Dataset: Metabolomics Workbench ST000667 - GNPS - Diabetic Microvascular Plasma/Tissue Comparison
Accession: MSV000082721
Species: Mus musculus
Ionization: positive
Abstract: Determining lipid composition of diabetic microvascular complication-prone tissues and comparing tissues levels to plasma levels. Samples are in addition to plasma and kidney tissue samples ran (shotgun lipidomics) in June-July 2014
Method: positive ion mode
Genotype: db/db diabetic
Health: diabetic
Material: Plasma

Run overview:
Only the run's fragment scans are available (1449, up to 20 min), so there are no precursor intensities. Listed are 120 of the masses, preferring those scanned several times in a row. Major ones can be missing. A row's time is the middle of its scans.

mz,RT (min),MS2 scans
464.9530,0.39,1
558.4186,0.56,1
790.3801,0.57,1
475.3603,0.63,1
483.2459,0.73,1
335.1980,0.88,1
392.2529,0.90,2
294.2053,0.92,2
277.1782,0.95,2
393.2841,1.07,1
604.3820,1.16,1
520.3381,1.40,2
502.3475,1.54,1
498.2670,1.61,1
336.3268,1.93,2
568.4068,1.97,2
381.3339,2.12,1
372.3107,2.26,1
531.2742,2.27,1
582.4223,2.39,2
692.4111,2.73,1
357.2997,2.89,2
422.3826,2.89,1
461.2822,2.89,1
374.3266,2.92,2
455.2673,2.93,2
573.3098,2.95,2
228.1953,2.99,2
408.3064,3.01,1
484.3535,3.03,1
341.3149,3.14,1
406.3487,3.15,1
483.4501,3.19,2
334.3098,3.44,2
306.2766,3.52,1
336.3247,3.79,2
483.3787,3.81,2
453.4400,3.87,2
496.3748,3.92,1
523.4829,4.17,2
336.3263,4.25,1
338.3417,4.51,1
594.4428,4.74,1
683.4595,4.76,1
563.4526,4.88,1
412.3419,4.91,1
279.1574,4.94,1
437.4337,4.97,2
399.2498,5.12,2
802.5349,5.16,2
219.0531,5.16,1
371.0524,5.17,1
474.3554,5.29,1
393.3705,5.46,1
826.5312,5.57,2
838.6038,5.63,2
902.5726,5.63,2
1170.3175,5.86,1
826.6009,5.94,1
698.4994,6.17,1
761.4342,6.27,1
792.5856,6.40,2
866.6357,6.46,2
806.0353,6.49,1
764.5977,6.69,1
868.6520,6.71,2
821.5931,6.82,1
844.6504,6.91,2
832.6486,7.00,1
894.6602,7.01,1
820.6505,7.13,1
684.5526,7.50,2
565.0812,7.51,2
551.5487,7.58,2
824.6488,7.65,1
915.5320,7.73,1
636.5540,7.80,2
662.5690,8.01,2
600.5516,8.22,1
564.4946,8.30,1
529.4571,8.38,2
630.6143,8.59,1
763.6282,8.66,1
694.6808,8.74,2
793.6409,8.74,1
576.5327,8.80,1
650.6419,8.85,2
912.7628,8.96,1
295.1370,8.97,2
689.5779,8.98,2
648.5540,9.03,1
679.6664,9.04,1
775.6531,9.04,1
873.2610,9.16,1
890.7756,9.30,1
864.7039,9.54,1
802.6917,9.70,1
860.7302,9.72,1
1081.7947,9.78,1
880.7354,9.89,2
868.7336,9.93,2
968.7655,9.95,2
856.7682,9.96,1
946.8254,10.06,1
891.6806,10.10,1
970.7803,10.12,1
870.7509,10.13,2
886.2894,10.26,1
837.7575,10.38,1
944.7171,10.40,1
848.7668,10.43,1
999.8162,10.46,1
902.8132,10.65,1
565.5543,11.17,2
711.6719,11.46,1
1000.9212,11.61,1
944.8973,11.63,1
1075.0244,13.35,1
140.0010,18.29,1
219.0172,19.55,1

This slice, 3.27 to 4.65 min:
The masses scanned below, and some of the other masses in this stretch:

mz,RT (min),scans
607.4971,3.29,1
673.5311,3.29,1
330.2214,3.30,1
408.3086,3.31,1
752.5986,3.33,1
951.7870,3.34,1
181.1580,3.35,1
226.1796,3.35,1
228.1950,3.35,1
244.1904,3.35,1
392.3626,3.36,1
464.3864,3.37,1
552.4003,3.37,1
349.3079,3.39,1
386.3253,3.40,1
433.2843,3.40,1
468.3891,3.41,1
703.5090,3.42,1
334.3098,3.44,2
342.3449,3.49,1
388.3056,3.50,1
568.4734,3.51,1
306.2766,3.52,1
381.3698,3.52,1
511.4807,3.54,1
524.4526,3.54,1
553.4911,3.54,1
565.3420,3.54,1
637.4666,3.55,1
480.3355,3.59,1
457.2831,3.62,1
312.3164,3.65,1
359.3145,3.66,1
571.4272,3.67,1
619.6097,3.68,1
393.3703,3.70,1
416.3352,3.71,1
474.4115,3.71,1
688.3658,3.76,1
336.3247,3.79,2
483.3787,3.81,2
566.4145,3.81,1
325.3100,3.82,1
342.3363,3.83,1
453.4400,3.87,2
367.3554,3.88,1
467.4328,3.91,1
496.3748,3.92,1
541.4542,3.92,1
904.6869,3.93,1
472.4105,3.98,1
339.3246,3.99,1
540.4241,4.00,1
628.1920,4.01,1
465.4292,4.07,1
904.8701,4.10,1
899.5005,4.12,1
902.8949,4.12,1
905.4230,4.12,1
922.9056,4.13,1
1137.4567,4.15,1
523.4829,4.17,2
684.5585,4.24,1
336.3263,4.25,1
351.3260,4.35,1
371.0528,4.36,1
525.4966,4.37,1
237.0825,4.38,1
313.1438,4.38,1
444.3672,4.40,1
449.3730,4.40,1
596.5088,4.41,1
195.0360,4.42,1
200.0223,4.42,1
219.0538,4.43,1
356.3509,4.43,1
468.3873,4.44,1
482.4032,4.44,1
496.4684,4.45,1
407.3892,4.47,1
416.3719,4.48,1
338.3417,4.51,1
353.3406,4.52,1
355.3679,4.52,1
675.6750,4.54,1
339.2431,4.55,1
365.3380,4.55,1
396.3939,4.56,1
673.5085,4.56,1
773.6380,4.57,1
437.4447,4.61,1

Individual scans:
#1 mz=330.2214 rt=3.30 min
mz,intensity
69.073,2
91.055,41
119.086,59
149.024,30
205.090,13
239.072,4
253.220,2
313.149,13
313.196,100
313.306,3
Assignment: Mass differences fit NH3 to 313.196. Candidate ion formulas, none certain: C24H28N+ 0.93. Top candidate: [M+H]+ of C24H27N. Under C24H28N+: fragments: 313.196 C24H25+, 119.086 C9H11+, 91.055 C7H7+.

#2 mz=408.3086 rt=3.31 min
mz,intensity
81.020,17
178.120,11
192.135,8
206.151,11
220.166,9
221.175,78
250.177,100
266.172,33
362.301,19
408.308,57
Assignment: Ion formula probably C24H42NO4+. This scan alone may not settle the call.

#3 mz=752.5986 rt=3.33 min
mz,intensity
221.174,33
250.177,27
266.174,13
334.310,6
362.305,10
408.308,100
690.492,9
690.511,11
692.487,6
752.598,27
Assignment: Candidate ion formulas, none certain: C44H82NO8+ 0.49; C42H83NNaO8+ 0.09.

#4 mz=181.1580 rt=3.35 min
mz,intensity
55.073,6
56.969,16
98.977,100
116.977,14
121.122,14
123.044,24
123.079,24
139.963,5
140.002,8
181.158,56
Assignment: Ion formula probably C12H21O+. Possibly formed in the source. Some main peaks are unassigned, so the spectrum may be mixed.

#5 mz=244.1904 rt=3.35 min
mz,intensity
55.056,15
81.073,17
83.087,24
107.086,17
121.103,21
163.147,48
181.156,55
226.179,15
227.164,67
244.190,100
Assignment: Composition C13H26NO3+; not identified further. This scan alone may not settle the call.

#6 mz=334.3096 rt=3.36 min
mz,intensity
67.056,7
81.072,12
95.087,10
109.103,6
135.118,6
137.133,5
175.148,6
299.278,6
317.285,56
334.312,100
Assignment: Composition C22H40NO+; not identified further. This scan alone may not settle the call. (p = 0.94).
Peak assignments: m/z 95.087 C7H11+; m/z 135.118 C10H15+; m/z 137.133 C10H17+; m/z 175.148 C13H19+; m/z 317.285 C22H37O+ loss of NH3; m/z 334.312 C22H40NO+ (precursor)

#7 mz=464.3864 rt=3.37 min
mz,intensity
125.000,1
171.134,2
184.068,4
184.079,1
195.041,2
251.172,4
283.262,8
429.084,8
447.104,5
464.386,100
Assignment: Likely siloxane background ion. This scan alone may not settle the call. (p = 0.93)

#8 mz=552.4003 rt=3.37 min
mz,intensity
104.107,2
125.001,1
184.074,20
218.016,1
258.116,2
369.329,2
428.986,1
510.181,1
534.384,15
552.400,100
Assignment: Lipid: LPC 20:0 (C28H58NO7P, [M+H]+).
Peak assignments: m/z 104.107 C5H14NO+; m/z 184.074 C5H15NO4P+; m/z 552.400 C28H59NO7P+ (precursor)

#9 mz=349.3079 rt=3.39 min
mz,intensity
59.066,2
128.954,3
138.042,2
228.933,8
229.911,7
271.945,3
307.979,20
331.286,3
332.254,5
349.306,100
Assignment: Not annotated.

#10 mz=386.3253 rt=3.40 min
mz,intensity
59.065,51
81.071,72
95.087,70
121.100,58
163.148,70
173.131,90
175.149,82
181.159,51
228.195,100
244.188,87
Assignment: Low-mass fragments fit 163.148 C12H19+, 81.071 C6H9+.

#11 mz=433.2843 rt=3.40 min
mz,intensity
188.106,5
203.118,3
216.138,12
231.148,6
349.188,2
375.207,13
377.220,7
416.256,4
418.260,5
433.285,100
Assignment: Likely CCOc1ccc2c(c1)C(C)=CC(C)(C)N2c1cc(OCC)cc2c1NC(C)(C)C=C2C (C28H36N2O2, [M+H]+). (p = 0.70). Class: Quinolines and derivatives.
Candidates for C28H36N2O2 [M+H]+, with the chance of each: CCOc1ccc2c(c1)C(C)=CC(C)(C)N2c1cc(OCC)cc2c1NC(C)(C)C=C2C (0.70); other (0.30)
Peak assignments: m/z 203.118 C12H15N2O+; m/z 216.138 C14H18NO+; m/z 231.148 C14H19N2O+; m/z 375.207 C24H27N2O2+ loss of C4H10; m/z 377.220 C24H29N2O2+ loss of C4H8; m/z 416.256 C28H34NO2+ loss of NH3; m/z 418.260 C27H34N2O2+•; m/z 433.285 C28H37N2O2+ (precursor)

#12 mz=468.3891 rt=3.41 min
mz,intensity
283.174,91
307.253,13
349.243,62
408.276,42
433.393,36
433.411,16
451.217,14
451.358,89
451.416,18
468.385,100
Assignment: Unassigned.

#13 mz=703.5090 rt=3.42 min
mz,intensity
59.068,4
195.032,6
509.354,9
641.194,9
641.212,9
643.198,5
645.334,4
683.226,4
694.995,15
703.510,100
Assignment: Unknown.

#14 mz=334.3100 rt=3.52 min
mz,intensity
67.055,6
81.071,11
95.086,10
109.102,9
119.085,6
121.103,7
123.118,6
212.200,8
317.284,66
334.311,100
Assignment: Composition C22H40NO+; not identified further. (p = 0.99).
Peak assignments: m/z 67.055 C5H7+; m/z 95.086 C7H11+; m/z 119.085 C9H11+; m/z 212.200 C13H26NO+; m/z 317.284 C22H37O+ loss of NH3; m/z 334.311 C22H40NO+ (precursor)

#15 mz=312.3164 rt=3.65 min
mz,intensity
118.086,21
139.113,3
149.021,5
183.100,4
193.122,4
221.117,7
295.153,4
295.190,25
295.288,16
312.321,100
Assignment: Unassigned.

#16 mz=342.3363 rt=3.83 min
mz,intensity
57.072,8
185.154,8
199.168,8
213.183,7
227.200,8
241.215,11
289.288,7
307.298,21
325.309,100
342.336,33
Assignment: Composition C21H44NO2+; not identified further. (p = 0.99).
Candidates for C21H40O2 [M+NH4]+, with the chance of each: 10-[(1R,2S)-2-octylcyclopropyl]decanoic acid, CCCCCCCCC1CC1CCCCCCCCCC(=O)O (0.10); other (0.90)
Peak assignments: m/z 185.154 C11H21O2+; m/z 199.168 C12H23O2+; m/z 213.183 C13H25O2+; m/z 227.200 C14H27O2+; m/z 241.215 C15H29O2+; m/z 289.288 C21H37+ loss of 2 H2O + NH3; m/z 307.298 C21H39O+ loss of H2O + NH3; m/z 325.309 C21H41O2+ loss of NH3; m/z 342.336 C21H44NO2+ (precursor)

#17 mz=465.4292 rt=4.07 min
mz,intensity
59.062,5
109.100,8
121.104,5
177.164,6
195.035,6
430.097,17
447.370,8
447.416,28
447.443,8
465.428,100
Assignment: Ion formula probably C30H57O3+. This scan alone may not settle the call.

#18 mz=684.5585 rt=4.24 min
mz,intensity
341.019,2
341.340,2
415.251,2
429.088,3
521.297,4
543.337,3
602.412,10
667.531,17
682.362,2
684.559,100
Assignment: Tentatively CCCCCCCCCCCCCCCCCCOCCOCCOCCOCCOCCOCCOCCOCCOCCO or a related isomer (C36H74O10, [M+NH4]+).

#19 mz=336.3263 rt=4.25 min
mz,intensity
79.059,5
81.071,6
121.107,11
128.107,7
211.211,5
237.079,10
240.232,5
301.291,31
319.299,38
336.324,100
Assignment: A weak lead: FA 22:2 amide, C22H41NO, [M+H]+. This scan alone may not settle the call. (p = 0.73).
Peak assignments: m/z 81.071 C6H9+; m/z 128.107 C7H14NO+; m/z 240.232 C15H30NO+ loss of C7H12; m/z 301.291 C22H37+ loss of H2O + NH3; m/z 319.299 C22H39O+ loss of NH3; m/z 336.324 C22H42NO+ (precursor)

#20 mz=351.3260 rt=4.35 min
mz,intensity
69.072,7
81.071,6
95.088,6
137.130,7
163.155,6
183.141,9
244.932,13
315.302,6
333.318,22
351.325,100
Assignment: Ion formula probably C23H43O2+.

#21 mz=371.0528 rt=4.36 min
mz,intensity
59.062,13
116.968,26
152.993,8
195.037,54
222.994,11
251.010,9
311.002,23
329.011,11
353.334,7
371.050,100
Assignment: Likely metal adduct ion. This scan alone may not settle the call. (p = 0.76)

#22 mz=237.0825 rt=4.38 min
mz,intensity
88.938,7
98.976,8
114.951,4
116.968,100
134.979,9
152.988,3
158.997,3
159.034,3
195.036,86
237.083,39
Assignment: Likely inorganic or metal-containing ion. (p = 0.93)

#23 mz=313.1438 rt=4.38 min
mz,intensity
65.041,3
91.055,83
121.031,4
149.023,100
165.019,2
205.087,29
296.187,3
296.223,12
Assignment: [M+H]+ of C19H20O4; probably Benzyl butyl phthalate, CCCCOC(=O)c1ccccc1C(=O)OCc1ccccc1 or a near isomer. (p = 0.81). Class: Benzene and substituted derivatives.
Candidates for C19H20O4 [M+H]+, with the chance of each: Benzyl butyl phthalate, CCCCOC(=O)c1ccccc1C(=O)OCc1ccccc1 (0.45); other (0.55)
Peak assignments: m/z 91.055 C7H7+; m/z 149.023 C8H5O3+; m/z 205.087 C12H13O3+

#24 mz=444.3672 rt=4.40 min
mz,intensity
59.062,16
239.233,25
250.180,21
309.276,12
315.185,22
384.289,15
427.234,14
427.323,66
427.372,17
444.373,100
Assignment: Unassigned.

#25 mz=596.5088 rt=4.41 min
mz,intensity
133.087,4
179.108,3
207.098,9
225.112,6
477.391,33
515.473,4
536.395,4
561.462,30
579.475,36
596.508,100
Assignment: Composition C32H70NO8+; not identified further. This scan alone may not settle the call.

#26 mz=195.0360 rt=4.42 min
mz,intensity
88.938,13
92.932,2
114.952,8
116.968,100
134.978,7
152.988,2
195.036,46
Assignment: Likely inorganic or metal-containing ion. (p = 0.80)

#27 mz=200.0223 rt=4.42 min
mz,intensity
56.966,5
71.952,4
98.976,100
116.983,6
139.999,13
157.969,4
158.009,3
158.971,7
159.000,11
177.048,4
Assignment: Probably not a sample metabolite as such: calcium adduct ion, CaC6H10NO4+. (p = 0.80)

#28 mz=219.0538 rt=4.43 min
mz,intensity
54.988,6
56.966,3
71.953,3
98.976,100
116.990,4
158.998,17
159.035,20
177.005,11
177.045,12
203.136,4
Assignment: Likely metal adduct ion. (p = 0.60)

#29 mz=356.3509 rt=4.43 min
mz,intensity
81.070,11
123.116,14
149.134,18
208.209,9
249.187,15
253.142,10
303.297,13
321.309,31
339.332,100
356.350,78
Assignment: Composition C22H46NO2+; not identified further.

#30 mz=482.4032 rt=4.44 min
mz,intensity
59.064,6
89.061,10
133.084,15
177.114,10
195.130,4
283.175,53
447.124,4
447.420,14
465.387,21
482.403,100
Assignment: Composition C25H56NO7+; not identified further. This scan alone may not settle the call.

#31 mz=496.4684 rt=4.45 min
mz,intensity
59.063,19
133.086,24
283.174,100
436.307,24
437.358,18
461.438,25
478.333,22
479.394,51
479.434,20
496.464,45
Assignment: Low-mass fragments fit 133.086 C6H13O3+.

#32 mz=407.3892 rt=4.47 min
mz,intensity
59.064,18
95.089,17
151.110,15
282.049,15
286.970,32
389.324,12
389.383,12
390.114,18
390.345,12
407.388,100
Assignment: Not annotated.

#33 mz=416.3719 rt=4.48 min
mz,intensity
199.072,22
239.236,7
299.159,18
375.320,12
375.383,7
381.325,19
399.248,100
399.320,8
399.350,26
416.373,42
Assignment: Ion formula probably C24H50NO4+.

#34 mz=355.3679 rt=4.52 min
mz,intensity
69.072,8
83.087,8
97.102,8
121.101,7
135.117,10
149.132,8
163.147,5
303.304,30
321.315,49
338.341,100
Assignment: Ion formula probably C22H47N2O+. (p = 0.81).
Peak assignments: m/z 97.102 C7H13+; m/z 121.101 C9H13+; m/z 135.117 C10H15+; m/z 149.132 C11H17+; m/z 163.147 C12H19+; m/z 338.341 C22H44NO+ loss of NH3

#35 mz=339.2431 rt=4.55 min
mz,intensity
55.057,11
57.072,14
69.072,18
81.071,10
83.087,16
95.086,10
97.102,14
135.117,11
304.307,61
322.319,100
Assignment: Low-mass fragments fit 135.117 C10H15+, 97.102 C7H13+, 95.086 C7H11+.

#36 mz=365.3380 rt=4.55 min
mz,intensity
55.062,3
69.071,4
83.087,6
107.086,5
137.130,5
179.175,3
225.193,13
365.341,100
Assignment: Ion formula probably C24H45O2+. This scan alone may not settle the call.

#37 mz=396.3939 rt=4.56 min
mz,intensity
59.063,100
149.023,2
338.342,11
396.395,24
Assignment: Ion formula probably C24H50N3O+. This ion alone may not settle the call. Some main peaks are unassigned, so the spectrum may be mixed.

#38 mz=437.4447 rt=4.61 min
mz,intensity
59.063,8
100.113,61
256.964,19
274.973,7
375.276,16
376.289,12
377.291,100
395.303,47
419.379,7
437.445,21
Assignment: Likely formula C28H56N2O ([M+H]+, ion C28H57N2O+).

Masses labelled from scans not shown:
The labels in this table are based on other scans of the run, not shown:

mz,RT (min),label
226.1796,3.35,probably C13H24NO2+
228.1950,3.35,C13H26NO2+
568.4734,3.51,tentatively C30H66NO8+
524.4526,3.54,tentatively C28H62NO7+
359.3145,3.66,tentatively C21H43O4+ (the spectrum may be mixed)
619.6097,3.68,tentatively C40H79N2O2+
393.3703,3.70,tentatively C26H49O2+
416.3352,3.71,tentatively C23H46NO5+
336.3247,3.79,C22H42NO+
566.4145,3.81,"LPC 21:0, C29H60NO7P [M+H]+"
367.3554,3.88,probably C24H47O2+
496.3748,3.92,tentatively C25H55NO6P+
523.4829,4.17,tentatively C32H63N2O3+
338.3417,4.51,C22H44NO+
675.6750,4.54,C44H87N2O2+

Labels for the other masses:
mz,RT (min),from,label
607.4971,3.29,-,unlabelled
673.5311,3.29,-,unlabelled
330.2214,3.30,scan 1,unlabelled
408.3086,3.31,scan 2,tentatively C24H42NO4+
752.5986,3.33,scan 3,unlabelled
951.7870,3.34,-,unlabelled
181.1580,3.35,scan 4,tentatively C12H21O+ (the spectrum may be mixed)
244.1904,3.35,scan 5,probably C13H26NO3+
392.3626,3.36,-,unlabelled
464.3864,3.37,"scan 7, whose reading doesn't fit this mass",unlabelled
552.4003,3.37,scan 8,"LPC 20:0, C28H58NO7P [M+H]+"
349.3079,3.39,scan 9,unlabelled
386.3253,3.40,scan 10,unlabelled
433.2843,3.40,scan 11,"likely CCOc1ccc2c(c1)C(C)=CC(C)(C)N2c1cc(OCC)cc2c1NC(C)(C)C=C2C, C28H36N2O2 [M+H]+, usually a lab contaminant"
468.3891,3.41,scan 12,unlabelled
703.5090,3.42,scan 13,unlabelled
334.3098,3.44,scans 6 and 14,probably C22H40NO+
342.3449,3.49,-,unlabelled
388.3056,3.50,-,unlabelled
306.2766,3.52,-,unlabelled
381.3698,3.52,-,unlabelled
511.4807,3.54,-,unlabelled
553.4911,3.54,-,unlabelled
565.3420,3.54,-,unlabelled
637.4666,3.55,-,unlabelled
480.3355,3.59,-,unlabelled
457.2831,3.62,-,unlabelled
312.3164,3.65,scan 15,unlabelled
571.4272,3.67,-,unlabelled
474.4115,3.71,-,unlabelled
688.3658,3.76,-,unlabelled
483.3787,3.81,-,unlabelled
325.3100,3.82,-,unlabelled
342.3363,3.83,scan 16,C21H44NO2+
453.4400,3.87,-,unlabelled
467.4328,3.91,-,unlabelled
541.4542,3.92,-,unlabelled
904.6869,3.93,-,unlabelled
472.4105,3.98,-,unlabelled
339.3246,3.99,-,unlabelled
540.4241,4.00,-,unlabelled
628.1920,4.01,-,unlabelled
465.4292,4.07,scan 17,tentatively C30H57O3+
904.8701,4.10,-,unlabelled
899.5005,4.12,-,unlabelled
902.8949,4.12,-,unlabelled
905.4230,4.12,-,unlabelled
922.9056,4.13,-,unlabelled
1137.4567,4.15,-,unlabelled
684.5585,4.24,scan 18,"tentatively CCCCCCCCCCCCCCCCCCOCCOCCOCCOCCOCCOCCOCCOCCOCCO or an isomer, C36H74O10 [M+NH4]+, usually a lab contaminant"
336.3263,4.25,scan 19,"tentatively FA 22:2 amide, C22H41NO [M+H]+, usually a lab contaminant"
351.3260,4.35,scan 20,tentatively C23H43O2+
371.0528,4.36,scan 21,probably a metal adduct ion
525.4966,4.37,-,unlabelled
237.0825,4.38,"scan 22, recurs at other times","probably an inorganic or metal-containing ion (perhaps background, or a peak's tail)"
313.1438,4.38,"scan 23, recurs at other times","likely Benzyl butyl phthalate or an isomer, C19H20O4 [M+H]+, usually a lab contaminant (perhaps background, or a peak's tail)"
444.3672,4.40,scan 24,unlabelled
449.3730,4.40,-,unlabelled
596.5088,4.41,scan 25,probably C32H70NO8+
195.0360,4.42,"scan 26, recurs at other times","probably an inorganic or metal-containing ion (perhaps background, or a peak's tail)"
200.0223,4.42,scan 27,probably a calcium adduct ion
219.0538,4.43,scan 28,probably a metal adduct ion
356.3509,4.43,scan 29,probably C22H46NO2+
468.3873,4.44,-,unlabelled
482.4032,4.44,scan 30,probably C25H56NO7+
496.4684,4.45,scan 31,unlabelled
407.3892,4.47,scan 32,unlabelled
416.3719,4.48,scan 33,tentatively C24H50NO4+
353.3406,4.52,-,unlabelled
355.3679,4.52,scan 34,tentatively C22H47N2O+
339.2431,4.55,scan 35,unlabelled
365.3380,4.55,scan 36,tentatively C24H45O2+
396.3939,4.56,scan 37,tentatively C24H50N3O+ (the spectrum may be mixed)
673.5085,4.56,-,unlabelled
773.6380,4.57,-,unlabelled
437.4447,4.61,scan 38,probably C28H56N2O [M+H]+